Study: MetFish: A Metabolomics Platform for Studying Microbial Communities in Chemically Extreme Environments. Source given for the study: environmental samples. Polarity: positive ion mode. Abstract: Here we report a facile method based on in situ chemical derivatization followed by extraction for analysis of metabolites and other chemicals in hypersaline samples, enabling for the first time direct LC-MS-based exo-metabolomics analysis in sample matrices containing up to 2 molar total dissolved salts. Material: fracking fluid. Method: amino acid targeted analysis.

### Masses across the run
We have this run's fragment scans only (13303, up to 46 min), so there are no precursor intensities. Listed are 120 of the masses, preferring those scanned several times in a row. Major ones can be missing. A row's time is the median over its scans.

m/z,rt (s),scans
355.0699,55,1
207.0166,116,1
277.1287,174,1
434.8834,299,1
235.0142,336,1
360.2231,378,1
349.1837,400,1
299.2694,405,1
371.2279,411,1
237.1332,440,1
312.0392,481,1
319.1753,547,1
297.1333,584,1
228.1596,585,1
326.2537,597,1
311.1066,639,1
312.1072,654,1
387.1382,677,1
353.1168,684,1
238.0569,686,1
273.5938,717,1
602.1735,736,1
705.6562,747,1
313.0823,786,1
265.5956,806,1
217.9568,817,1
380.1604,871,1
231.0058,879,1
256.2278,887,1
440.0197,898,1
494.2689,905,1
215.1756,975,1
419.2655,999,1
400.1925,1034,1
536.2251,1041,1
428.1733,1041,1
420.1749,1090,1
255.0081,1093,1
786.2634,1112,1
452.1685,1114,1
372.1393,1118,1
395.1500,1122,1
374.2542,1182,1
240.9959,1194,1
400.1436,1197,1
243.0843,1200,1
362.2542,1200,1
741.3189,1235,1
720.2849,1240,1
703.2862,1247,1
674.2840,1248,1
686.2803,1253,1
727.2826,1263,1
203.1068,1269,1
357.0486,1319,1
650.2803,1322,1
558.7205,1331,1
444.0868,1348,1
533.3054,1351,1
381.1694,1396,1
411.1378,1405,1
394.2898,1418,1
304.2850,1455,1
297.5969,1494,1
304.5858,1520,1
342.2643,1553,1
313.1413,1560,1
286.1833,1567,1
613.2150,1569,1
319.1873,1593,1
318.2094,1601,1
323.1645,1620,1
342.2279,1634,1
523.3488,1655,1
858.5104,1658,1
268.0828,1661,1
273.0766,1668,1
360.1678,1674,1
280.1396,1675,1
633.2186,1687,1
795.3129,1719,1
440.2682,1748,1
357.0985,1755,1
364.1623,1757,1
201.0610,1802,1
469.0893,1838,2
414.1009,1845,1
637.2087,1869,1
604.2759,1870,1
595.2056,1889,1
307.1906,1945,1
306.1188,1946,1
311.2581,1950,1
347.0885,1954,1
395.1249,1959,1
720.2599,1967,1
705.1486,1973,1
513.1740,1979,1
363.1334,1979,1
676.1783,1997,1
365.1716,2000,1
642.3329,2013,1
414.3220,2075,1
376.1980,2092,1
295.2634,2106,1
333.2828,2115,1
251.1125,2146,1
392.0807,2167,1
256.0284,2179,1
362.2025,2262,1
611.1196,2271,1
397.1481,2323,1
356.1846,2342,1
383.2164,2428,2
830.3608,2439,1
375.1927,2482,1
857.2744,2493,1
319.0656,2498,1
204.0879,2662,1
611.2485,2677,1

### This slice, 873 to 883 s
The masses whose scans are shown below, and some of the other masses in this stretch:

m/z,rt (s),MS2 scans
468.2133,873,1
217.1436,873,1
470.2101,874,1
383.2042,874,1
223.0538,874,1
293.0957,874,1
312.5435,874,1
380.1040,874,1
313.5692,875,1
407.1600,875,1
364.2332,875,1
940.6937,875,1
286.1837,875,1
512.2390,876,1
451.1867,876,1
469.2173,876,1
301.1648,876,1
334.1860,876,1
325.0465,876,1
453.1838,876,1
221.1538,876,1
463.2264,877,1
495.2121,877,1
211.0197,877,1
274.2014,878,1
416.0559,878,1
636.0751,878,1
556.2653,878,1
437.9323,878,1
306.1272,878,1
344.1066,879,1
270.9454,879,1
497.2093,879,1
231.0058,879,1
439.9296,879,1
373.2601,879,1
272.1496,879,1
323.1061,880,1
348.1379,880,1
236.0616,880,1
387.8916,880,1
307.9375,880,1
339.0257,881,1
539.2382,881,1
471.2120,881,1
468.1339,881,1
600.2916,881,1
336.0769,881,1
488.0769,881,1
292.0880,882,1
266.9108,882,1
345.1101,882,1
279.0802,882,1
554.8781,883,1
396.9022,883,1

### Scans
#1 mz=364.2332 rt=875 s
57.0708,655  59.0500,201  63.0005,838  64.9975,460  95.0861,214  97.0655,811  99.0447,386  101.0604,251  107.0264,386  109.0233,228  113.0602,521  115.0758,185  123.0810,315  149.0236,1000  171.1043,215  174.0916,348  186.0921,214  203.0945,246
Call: By mass alone: 123.0810 C8H11O+, 115.0758 C6H11O2+, 113.0602 C6H9O2+, 101.0604 C5H9O2+, 99.0447 C5H7O2+, 97.0655 C6H9O+, 95.0861 C7H11+, 59.0500 C3H7O+, 57.0708 C4H9+.

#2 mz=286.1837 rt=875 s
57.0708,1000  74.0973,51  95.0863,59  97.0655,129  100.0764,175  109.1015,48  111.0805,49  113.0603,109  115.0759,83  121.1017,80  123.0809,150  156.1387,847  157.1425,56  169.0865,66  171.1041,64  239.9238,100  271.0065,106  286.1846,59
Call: Best ion formula, uncertain: C15H28NO2S+.
Peak formulas, by exact mass:
- 57.0708 C4H9+
- 74.0973 C4H12N+
- 95.0863 C7H11+ (C8H17NO2S lost)
- 97.0655 C6H9O+ (C9H19NOS lost)
- 100.0764 C5H10NO+ (C10H18OS lost)
- 109.1015 C8H13+ (C7H15NO2S lost)
- 111.0805 C7H11O+ (C8H17NOS lost)
- 113.0603 C6H9O2+ (C9H19NS lost)
- 115.0759 C6H11O2+ (C9H17NS lost)
- 121.1017 C9H13+ (C6H15NO2S lost)
- 123.0809 C8H11O+ (C7H17NOS lost)
- 156.1387 C9H18NO+ (C6H10OS lost)
- 286.1846 precursor

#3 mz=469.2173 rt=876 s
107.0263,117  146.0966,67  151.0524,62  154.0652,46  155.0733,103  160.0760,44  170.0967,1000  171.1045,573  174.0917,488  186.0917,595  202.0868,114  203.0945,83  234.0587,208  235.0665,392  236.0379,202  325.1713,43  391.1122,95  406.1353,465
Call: By mass alone: 146.0966 C10H12N+.

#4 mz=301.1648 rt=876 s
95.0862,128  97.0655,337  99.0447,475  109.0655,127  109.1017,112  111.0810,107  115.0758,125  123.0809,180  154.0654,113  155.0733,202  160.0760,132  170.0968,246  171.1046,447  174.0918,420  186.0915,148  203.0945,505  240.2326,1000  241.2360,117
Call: By mass alone: 123.0809 C8H11O+, 115.0758 C6H11O2+, 111.0810 C7H11O+, 109.1017 C8H13+, 109.0655 C7H9O+, 99.0447 C5H7O2+, 97.0655 C6H9O+, 95.0862 C7H11+.

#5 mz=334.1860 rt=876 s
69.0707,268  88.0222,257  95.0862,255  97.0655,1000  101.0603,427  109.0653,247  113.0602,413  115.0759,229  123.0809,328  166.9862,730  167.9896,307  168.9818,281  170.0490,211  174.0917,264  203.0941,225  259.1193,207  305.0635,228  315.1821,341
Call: Best ion formula, uncertain: C15H28NO7+.
Peak formulas, by exact mass:
- 69.0707 C5H9+
- 95.0862 C7H11+
- 97.0655 C6H9O+
- 101.0603 C5H9O2+
- 109.0653 C7H9O+
- 113.0602 C6H9O2+
- 115.0759 C6H11O2+
- 123.0809 C8H11O+
- 259.1193 C12H19O6+ (C3H9NO lost)

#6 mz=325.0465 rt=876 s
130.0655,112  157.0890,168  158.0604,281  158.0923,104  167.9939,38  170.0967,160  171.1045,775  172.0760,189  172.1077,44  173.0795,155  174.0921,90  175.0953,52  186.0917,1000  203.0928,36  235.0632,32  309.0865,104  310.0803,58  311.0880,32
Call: Tentative formulas, best first: C17H13N2OS2+ 0.58. If right, neutral C17H12N2OS2, [M+H]+. If C17H13N2OS2+: assigned product ions: 172.0760 C11H10NO+, 158.0604 C10H8NO+, 130.0655 C9H8N+.

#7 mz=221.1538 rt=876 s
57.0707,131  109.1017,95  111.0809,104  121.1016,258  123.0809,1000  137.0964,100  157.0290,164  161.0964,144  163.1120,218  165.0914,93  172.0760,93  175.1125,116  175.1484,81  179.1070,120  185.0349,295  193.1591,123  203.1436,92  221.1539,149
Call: Composition C14H21O2+; not identified further.
Peak formulas, by exact mass:
- 57.0707 C4H9+ (C10H12O2 lost)
- 109.1017 C8H13+ (C6H8O2 lost)
- 111.0809 C7H11O+ (C7H10O lost)
- 121.1016 C9H13+ (C5H8O2 lost)
- 123.0809 C8H11O+ (C6H10O lost)
- 137.0964 C9H13O+ (C5H8O lost)
- 161.0964 C11H13O+ (C3H8O lost)
- 163.1120 C11H15O+ (C3H6O lost)
- 165.0914 C10H13O2+ (C4H8 lost)
- 175.1125 C12H15O+ (C2H6O lost)
- 175.1484 C13H19+ (CH2O2 lost)
- 179.1070 C11H15O2+ (C3H6 lost)
- 193.1591 C13H21O+ (CO lost)
- 203.1436 C14H19O+ (H2O lost)
- 221.1539 precursor

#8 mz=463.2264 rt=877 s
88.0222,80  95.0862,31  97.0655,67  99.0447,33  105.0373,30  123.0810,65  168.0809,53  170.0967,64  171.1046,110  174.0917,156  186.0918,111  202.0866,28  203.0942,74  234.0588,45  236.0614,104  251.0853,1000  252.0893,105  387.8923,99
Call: By mass alone: 123.0810 C8H11O+, 97.0655 C6H9O+.

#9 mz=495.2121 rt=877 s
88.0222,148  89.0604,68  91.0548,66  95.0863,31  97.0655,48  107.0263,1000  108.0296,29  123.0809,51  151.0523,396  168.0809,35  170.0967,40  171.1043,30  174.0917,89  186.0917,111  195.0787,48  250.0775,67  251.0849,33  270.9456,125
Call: By mass alone: 123.0809 C8H11O+, 91.0548 C7H7+, 89.0604 C4H9O2+.

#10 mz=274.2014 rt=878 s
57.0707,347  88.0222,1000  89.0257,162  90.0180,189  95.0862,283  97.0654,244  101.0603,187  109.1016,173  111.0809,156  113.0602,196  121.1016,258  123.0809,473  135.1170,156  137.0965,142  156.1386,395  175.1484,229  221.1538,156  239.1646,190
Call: Mass differences fit H2O + NH3 to 239.1646. By mass alone: 113.0602 C6H9O2+, 111.0809 C7H11O+, 109.1016 C8H13+, 101.0603 C5H9O2+, 97.0654 C6H9O+, 95.0862 C7H11+, 57.0707 C4H9+.

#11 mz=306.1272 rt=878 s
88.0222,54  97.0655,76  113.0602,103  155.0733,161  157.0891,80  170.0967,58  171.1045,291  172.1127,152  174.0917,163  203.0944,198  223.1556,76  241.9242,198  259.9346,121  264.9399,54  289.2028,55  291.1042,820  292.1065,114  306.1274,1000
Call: Likely formula C15H19N3O2S ([M+H]+, ion C15H20N3O2S+). A better scan would help confirm this.
Chance of each structure for C15H19N3O2S [M+H]+:
- CC(C)=NNS(=O)(=O)c1cccc2c(N(C)C)cccc12, p=0.42
- CCC=NNS(=O)(=O)c1cccc2c(N(C)C)cccc12, p=0.03
- not listed, p=0.55
Peak formulas, by exact mass:
- 88.0222 C3H6NS+
- 97.0655 C6H9O+
- 113.0602 C6H9O2+ (C9H11N3S lost)
- 155.0733 C11H9N+•
- 172.1127 C12H14N+ (C3H6N2O2S lost)
- 203.0944 C12H13NO2+•
- 291.1042 C14H17N3O2S+•
- 306.1274 precursor

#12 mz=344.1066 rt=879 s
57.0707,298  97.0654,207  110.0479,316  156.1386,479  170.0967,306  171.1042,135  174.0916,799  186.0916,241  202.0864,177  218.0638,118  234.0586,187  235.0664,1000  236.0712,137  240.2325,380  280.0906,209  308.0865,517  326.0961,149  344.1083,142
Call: Likely formula C17H17N3O3S ([M+H]+, ion C17H18N3O3S+).
Peak formulas, by exact mass:
- 57.0707 C4H9+
- 97.0654 C6H9O+
- 110.0479 C5H6N2O+•
- 186.0916 C12H12NO+ (C5H6N2O2S lost)
- 202.0864 C12H12NO2+ (C5H6N2OS lost)
- 218.0638 C12H12NOS+ (C5H6N2O2 lost)
- 234.0586 C12H12NO2S+ (C5H6N2O lost)
- 235.0664 C12H13NO2S+•
- 280.0906 C16H14N3S+ (CH2O2 + H2O lost)
- 308.0865 C17H14N3OS+ (2 H2O lost)
- 326.0961 C17H16N3O2S+ (H2O lost)
- 344.1083 precursor

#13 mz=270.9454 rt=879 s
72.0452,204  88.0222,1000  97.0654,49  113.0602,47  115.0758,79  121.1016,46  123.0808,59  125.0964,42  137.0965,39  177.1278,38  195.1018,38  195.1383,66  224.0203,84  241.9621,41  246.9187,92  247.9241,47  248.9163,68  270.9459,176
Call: Unassigned.

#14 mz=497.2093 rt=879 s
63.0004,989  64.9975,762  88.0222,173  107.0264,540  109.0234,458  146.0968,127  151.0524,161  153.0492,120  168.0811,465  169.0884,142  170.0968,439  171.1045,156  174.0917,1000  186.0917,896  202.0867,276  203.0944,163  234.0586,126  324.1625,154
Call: By mass alone: 146.0968 C10H12N+.

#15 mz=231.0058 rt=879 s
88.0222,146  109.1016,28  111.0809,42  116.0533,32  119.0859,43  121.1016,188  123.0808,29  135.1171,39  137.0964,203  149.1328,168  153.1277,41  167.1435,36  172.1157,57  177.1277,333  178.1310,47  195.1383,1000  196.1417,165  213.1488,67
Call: No confident match or formula.

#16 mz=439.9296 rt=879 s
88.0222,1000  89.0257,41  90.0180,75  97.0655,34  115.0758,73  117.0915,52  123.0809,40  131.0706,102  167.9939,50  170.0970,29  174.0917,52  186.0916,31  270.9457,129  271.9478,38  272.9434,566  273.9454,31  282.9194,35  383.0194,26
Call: By mass alone: 117.0915 C6H13O2+, 115.0758 C6H11O2+.

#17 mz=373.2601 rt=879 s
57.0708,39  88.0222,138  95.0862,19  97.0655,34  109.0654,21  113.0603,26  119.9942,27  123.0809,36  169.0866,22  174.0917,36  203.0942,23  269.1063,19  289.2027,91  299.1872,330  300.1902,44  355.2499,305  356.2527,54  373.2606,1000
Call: Mass differences fit H2O to 355.2499. By mass alone: 123.0809 C8H11O+, 113.0603 C6H9O2+, 109.0654 C7H9O+, 97.0655 C6H9O+, 95.0862 C7H11+, 57.0708 C4H9+.

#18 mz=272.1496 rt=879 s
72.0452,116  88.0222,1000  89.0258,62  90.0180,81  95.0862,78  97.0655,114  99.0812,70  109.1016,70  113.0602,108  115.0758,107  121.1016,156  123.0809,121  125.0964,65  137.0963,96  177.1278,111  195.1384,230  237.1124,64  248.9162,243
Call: By mass alone: 123.0809 C8H11O+, 121.1016 C9H13+, 115.0758 C6H11O2+, 113.0602 C6H9O2+, 109.1016 C8H13+, 99.0812 C6H11O+, 97.0655 C6H9O+, 95.0862 C7H11+, 72.0452 C3H6NO+.

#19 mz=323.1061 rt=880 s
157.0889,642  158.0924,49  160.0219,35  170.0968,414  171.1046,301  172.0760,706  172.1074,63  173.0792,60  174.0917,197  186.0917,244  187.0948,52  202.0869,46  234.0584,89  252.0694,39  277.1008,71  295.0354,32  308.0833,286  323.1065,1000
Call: Likely formula C15H18N2O4S ([M+H]+, ion C15H19N2O4S+).
Chance of each structure for C15H18N2O4S [M+H]+:
- CN(C)c1cccc2c(S(=O)(=O)N(C)CC(=O)O)cccc12, p=0.40
- CC(NS(=O)(=O)c1cccc2c(N(C)C)cccc12)C(=O)O, p=0.19
- not listed, p=0.41
Peak formulas, by exact mass:
- 157.0889 C11H11N+•
- 160.0219 C9H6NS+ (C6H13NO4 lost)
- 172.0760 C11H10NO+ (C4H9NO3S lost)
- 186.0917 C12H12NO+ (C3H7NO3S lost)
- 202.0869 C12H12NO2+ (C3H7NO2S lost)
- 252.0694 C12H14NO3S+ (C3H5NO lost)
- 277.1008 C14H17N2O2S+ (CH2O2 lost)
- 308.0833 C14H16N2O4S+•
- 323.1065 precursor

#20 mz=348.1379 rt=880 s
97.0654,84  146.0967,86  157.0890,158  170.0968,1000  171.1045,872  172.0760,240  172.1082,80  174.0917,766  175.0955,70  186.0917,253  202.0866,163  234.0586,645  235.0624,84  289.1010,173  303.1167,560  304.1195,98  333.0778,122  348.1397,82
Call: [M+H]+ of C17H21N3O3S; a weak lead is CN(C)c1cccc2c(S(=O)(=O)N3CCCC3C(N)=O)cccc12 or something close to it.
Chance of each structure for C17H21N3O3S [M+H]+:
- CN(C)c1cccc2c(S(=O)(=O)N3CCCC3C(N)=O)cccc12, p=0.27
- not listed, p=0.73
Peak formulas, by exact mass:
- 97.0654 C6H9O+
- 146.0967 C10H12N+
- 157.0890 C11H11N+•
- 172.0760 C11H10NO+ (C6H12N2O2S lost)
- 186.0917 C12H12NO+ (C5H10N2O2S lost)
- 202.0866 C12H12NO2+ (C5H10N2OS lost)
- 234.0586 C12H12NO2S+ (C5H10N2O lost)
- 289.1010 C15H17N2O2S+ (C2H5NO lost)
- 303.1167 C16H19N2O2S+ (CH3NO lost)
- 348.1397 precursor

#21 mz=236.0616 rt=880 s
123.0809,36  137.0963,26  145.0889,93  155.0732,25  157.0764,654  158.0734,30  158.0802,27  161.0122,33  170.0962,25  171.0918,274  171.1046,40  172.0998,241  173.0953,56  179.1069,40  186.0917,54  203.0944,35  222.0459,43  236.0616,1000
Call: By mass alone: 157.0764 C10H9N2+.

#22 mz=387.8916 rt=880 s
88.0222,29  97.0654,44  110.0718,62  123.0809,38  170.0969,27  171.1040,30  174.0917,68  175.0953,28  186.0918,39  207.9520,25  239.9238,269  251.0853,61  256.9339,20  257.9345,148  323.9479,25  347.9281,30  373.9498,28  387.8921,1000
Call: By mass alone: 123.0809 C8H11O+, 110.0718 C5H8N3+, 97.0654 C6H9O+. Often a marker: 110.0718 (histidine immonium); isomers are possible.

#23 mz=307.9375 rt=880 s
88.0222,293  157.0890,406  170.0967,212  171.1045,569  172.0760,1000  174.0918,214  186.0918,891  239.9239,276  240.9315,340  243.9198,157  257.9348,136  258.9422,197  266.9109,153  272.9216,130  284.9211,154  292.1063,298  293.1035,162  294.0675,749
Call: Not annotated.

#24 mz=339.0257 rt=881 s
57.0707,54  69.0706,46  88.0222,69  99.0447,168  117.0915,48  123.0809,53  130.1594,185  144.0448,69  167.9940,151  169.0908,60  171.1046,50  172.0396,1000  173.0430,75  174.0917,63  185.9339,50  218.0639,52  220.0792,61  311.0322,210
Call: Mass differences fit CO to 311.0322. By mass alone: 130.1594 C8H20N+, 123.0809 C8H11O+, 99.0447 C5H7O2+, 57.0707 C4H9+.

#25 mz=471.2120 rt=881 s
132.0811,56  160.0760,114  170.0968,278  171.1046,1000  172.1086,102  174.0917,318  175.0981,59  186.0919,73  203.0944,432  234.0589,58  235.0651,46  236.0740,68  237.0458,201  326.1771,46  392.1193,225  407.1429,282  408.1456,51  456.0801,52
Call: By mass alone: 132.0811 C9H10N+.

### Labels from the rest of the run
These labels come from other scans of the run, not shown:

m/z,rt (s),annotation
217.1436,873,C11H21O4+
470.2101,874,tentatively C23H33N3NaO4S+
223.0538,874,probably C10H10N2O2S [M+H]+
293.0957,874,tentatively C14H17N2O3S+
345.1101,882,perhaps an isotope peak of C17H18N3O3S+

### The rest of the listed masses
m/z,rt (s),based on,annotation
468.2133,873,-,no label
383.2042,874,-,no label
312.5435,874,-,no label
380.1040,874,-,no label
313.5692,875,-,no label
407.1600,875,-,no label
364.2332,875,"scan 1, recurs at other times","no label (perhaps background, or a peak's tail)"
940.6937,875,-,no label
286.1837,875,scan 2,tentatively C15H28NO2S+
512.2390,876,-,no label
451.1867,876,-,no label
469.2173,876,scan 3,no label
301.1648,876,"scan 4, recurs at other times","no label (perhaps background, or a peak's tail)"
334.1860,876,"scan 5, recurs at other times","tentatively C15H28NO7+ (perhaps background, or a peak's tail)"
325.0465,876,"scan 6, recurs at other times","no label (perhaps background, or a peak's tail)"
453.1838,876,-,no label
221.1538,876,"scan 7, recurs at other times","C14H21O2+ (perhaps background, or a peak's tail)"
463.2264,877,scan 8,no label
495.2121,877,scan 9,no label
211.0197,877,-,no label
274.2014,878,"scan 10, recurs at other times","no label (perhaps background, or a peak's tail)"
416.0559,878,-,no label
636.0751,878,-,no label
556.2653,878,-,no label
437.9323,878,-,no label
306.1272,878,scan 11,probably C15H19N3O2S [M+H]+
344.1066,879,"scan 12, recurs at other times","probably C17H17N3O3S [M+H]+ (perhaps background, or a peak's tail)"
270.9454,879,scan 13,no label
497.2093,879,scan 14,no label
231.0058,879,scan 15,no label
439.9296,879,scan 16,no label
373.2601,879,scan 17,no label
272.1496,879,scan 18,no label
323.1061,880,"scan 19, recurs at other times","probably C15H18N2O4S [M+H]+ (perhaps background, or a peak's tail)"
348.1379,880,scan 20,"tentatively CN(C)c1cccc2c(S(=O)(=O)N3CCCC3C(N)=O)cccc12 or an isomer, C17H21N3O3S [M+H]+"
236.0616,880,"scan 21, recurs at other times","no label (perhaps background, or a peak's tail)"
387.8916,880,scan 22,no label
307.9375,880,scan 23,no label
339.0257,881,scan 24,no label
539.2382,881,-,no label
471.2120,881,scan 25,no label
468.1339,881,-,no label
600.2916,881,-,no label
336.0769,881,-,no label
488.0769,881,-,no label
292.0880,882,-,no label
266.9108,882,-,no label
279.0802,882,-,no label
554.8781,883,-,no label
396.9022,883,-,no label